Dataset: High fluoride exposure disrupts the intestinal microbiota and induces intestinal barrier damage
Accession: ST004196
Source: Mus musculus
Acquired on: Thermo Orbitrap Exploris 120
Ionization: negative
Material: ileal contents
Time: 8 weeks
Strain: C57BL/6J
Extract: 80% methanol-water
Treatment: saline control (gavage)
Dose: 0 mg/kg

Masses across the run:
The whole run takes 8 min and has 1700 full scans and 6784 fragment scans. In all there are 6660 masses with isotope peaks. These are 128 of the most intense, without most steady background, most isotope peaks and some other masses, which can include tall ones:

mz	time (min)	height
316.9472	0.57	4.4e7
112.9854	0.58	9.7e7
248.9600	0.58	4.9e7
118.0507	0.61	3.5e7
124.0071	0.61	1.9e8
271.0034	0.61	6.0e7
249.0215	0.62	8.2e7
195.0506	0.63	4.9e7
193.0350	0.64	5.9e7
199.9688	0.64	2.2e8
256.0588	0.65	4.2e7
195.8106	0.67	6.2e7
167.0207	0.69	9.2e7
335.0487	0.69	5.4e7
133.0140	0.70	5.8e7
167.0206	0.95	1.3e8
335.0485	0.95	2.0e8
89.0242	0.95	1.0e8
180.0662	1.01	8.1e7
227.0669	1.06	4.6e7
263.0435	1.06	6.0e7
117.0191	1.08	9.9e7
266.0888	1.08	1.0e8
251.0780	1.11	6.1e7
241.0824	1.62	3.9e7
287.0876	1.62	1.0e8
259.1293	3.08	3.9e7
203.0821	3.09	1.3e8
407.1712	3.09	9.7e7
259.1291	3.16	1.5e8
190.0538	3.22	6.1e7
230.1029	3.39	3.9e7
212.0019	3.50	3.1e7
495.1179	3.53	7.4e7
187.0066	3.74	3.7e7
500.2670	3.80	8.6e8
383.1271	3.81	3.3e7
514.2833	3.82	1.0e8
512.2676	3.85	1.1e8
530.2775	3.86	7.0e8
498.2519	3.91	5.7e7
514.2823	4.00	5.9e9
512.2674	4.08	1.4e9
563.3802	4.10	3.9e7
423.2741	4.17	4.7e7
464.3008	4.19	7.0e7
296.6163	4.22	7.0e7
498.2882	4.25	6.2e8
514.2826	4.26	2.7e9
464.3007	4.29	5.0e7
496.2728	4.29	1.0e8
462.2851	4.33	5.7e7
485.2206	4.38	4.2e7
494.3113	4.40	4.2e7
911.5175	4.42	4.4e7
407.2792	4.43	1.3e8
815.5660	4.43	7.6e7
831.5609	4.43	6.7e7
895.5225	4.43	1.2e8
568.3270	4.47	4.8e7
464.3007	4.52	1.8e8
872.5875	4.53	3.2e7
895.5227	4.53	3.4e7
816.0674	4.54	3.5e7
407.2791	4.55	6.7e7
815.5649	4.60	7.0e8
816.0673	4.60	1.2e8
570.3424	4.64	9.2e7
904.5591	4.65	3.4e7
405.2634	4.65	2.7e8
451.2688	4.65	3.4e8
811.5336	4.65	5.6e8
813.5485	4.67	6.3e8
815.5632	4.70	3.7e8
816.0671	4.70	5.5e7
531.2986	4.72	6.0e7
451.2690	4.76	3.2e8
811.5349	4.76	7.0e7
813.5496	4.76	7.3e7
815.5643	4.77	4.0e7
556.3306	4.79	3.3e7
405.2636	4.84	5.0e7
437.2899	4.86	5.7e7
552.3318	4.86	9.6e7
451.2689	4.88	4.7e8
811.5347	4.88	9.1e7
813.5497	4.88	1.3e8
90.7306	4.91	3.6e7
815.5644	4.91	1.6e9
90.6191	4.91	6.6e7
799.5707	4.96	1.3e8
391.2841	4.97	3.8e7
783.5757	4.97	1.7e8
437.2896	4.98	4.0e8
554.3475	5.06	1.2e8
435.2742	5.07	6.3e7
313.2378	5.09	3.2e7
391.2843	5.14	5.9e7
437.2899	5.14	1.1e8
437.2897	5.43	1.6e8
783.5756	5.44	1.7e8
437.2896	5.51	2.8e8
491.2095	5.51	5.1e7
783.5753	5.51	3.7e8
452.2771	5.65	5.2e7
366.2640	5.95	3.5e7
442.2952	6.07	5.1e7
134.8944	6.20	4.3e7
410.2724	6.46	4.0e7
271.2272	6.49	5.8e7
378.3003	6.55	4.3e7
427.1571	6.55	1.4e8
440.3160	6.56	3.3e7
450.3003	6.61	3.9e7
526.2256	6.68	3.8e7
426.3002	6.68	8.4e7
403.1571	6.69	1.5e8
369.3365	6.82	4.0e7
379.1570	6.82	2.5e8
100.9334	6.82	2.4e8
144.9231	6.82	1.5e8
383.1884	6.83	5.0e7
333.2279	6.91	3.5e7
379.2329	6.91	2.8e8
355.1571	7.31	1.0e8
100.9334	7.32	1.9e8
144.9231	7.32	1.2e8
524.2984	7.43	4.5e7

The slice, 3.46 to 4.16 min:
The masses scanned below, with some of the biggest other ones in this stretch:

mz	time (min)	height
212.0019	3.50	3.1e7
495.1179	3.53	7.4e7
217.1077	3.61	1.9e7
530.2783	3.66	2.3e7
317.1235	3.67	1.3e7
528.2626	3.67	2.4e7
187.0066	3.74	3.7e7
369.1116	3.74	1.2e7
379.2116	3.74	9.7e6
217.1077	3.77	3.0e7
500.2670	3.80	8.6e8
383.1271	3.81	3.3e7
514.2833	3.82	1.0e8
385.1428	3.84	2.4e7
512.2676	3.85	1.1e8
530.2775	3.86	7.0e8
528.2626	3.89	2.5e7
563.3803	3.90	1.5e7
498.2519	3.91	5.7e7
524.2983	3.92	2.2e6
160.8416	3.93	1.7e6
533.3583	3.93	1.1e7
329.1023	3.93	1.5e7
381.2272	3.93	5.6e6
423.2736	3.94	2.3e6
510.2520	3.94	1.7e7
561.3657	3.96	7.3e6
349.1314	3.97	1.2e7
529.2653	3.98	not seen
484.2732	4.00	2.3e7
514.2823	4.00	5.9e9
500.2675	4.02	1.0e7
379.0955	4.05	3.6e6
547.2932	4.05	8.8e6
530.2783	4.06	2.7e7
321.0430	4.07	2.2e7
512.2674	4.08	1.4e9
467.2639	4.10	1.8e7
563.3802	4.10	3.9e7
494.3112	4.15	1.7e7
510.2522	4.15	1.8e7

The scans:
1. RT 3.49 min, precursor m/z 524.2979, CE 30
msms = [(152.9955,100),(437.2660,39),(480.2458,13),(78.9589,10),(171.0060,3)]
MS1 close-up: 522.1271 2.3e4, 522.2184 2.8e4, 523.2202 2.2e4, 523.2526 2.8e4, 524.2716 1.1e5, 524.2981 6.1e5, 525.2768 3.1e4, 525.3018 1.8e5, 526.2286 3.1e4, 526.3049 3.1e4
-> C24H48NO9P, seen as [M-H]-: LPS 18:0. Branching and the place of the chain on the backbone are not determined. Compound class: lysophosphatidylserine.
Peaks:
- m/z 437.2660 C21H42O7P- (loss of C3H5NO2)
- m/z 171.0060 C3H8O6P-
- m/z 152.9955 C3H6O5P-
- m/z 78.9589 O3P-

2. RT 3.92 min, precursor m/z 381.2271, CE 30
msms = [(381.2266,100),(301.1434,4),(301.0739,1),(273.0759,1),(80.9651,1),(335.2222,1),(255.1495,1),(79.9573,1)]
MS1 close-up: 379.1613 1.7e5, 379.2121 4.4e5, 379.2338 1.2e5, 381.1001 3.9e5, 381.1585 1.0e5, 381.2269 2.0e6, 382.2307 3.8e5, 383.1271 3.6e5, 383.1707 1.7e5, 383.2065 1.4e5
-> Ion formula probably C21H33O6-. Another ion of the same compound would help confirm this.

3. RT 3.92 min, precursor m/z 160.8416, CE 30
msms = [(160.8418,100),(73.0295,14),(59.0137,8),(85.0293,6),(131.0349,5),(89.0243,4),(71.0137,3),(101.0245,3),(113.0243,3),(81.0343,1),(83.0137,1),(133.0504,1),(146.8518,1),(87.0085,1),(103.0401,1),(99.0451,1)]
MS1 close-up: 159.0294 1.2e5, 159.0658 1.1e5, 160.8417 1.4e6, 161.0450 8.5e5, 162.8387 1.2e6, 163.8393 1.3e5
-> No confident formula. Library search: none.

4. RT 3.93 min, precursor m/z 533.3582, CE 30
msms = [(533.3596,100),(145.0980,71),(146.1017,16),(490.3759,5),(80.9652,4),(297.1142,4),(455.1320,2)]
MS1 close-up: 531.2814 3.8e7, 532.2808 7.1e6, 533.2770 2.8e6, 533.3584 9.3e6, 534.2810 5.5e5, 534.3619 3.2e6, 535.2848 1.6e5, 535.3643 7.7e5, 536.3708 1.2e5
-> Likely formula C30H50N2O6 ([M-H]-, ion C30H49N2O6-). A better scan would help confirm this.
Peaks:
- m/z 533.3596 C30H49N2O6- (precursor)
- m/z 145.0980 C6H13N2O2-
Structure candidates for C30H50N2O6 [M-H]-, most likely first:
- CC(CCC(=O)NC(CCCCN)C(=O)O)C1CCC2C3C(O)CC4CC(O)CCC4(C)C3CC(=O)C12C (in silico), p=8%
- CC(CCC(=O)NC(CCCCN)C(=O)O)C1CCC2C3C(=O)C(O)C4CC(O)CCC4(C)C3CCC12C (in silico), p=5%
- other, p=87%

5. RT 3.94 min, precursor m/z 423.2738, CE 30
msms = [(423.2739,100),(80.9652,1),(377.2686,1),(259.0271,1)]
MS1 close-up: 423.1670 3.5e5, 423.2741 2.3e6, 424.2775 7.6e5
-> Composition C24H39O6-; not identified further. A better scan would help confirm this.

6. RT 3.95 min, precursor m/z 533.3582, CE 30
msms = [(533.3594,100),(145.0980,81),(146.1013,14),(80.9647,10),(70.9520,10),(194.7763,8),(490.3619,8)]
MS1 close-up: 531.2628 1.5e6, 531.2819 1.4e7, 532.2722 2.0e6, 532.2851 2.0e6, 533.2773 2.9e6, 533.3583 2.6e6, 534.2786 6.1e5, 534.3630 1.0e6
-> Likely formula C30H50N2O6 ([M-H]-, ion C30H49N2O6-). A better scan would help confirm this. The spectrum may be mixed.
Peaks:
- m/z 533.3594 C30H49N2O6- (precursor)
- m/z 145.0980 C6H13N2O2-
Structure candidates for C30H50N2O6 [M-H]-, most likely first:
- CC(CCC(=O)NC(CCCCN)C(=O)O)C1CCC2C3C(O)CC4CC(O)CCC4(C)C3CC(=O)C12C (in silico), p=8%
- CC(CCC(=O)NC(CCCCN)C(=O)O)C1CCC2C3C(=O)C(O)C4CC(O)CCC4(C)C3CCC12C (in silico), p=5%
- other, p=87%

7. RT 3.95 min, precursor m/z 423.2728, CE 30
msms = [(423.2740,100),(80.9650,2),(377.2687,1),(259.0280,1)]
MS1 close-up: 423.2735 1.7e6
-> Ion formula probably C24H39O6-. A better scan would help confirm this.

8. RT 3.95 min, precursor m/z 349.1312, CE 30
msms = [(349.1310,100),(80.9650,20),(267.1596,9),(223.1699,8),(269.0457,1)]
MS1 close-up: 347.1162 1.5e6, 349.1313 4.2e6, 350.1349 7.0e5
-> Ion formula probably C15H23O9-. What was isolated is the M+2 isotope of that ion.

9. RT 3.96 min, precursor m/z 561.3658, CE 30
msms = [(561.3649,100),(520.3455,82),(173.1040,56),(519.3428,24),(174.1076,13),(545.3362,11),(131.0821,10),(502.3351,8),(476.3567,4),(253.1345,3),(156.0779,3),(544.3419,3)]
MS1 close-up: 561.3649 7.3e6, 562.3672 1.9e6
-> Likely formula C30H50N4O6 ([M-H]-, ion C30H49N4O6-).

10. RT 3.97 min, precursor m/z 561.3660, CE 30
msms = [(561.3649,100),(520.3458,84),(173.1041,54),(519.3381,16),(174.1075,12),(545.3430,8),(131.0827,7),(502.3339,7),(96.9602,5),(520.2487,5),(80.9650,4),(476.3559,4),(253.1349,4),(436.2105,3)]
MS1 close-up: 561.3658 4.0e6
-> Likely formula C30H50N4O6 ([M-H]-, ion C30H49N4O6-).

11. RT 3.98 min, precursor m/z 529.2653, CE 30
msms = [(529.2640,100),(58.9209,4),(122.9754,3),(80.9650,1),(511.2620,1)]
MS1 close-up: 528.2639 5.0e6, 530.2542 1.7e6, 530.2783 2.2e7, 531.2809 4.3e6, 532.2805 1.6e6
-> Ion formula probably C26H42NO8S-. What was isolated is the M+1 isotope of that ion.

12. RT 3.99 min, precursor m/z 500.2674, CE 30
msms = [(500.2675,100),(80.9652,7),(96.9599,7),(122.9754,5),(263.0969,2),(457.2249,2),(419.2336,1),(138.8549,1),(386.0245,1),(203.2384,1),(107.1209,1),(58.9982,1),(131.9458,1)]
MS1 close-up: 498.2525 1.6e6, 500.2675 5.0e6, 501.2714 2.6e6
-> Ion formula probably C25H42NO7S-. A better scan would help confirm this.
Peaks:
- m/z 500.2675 C25H42NO7S- (precursor)
- m/z 457.2249 C23H37O7S- (loss of C2H5N)
- m/z 122.9754 C2H3O4S-
- m/z 96.9599 HO4S-
- m/z 80.9652 HO3S-

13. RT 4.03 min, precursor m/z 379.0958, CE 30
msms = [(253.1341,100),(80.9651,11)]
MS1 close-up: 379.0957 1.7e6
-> Ranked ion formulas (unconfirmed): C17H19N2O6S-, score 0.73. Top candidate: [M-H]- of C17H20N2O6S. Assuming C17H19N2O6S-: assigned product ions: 253.1341 C16H17N2O-, 80.9651 HO3S-. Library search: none.

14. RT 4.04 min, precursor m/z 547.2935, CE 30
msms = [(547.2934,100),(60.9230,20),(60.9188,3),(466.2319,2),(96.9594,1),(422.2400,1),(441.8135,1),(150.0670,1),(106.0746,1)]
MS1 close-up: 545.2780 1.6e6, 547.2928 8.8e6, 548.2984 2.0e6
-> Ion formula probably C27H49O7P2-. A better scan would help confirm this.

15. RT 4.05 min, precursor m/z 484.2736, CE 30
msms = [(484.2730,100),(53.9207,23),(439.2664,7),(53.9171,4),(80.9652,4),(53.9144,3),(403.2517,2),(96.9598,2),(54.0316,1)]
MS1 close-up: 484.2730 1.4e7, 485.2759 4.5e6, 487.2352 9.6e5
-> Ion formula probably C25H42NO6S-. Another ion of the same compound would help confirm this.

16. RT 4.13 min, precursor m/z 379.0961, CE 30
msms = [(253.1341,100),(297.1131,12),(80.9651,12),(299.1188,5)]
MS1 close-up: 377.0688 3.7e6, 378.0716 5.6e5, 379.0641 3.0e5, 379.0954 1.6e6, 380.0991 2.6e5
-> Ranked ion formulas (unconfirmed): C17H19N2O6S-, score 0.71. Top candidate: [M-H]- of C17H20N2O6S. Assuming C17H19N2O6S-: fragment formulas: 253.1341 C16H17N2O-, 80.9651 HO3S-. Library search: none.

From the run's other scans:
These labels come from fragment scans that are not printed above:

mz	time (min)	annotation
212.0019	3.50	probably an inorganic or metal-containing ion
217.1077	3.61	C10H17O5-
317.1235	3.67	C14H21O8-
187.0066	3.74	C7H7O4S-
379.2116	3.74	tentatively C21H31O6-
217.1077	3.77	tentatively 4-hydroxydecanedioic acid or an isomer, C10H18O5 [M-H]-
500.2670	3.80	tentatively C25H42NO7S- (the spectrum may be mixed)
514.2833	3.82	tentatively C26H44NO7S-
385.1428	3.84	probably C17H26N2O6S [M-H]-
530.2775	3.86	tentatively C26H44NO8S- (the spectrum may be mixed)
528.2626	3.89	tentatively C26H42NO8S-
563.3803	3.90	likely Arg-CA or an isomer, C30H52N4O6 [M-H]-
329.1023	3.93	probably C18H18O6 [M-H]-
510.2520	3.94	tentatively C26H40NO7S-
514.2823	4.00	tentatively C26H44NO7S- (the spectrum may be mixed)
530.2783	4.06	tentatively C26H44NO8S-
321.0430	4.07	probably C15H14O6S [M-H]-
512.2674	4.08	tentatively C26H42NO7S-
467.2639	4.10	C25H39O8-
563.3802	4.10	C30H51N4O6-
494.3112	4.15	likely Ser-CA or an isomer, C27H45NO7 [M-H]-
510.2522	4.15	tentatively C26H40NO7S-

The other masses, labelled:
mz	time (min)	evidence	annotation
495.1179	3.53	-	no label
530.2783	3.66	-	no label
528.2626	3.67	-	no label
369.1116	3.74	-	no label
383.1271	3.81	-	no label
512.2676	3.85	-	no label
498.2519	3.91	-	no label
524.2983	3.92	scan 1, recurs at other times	putatively LPS 18:0, C24H48NO9P [M-H]- (perhaps background, or a peak's tail)
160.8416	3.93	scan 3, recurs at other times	no label (perhaps background, or a peak's tail)
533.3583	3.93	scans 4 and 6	probably C30H50N2O6 [M-H]-
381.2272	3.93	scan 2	tentatively C21H33O6-
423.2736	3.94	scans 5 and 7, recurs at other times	probably C24H39O6- (perhaps background, or a peak's tail)
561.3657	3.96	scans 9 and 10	probably C30H50N4O6 [M-H]-
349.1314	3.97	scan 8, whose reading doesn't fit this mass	no label
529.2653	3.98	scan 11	perhaps an isotope peak of C26H42NO8S- (not in the survey scan, so doubtful)
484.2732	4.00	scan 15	tentatively C25H42NO6S-
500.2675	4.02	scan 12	tentatively C25H42NO7S-
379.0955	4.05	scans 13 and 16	no label
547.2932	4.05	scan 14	tentatively C27H49O7P2-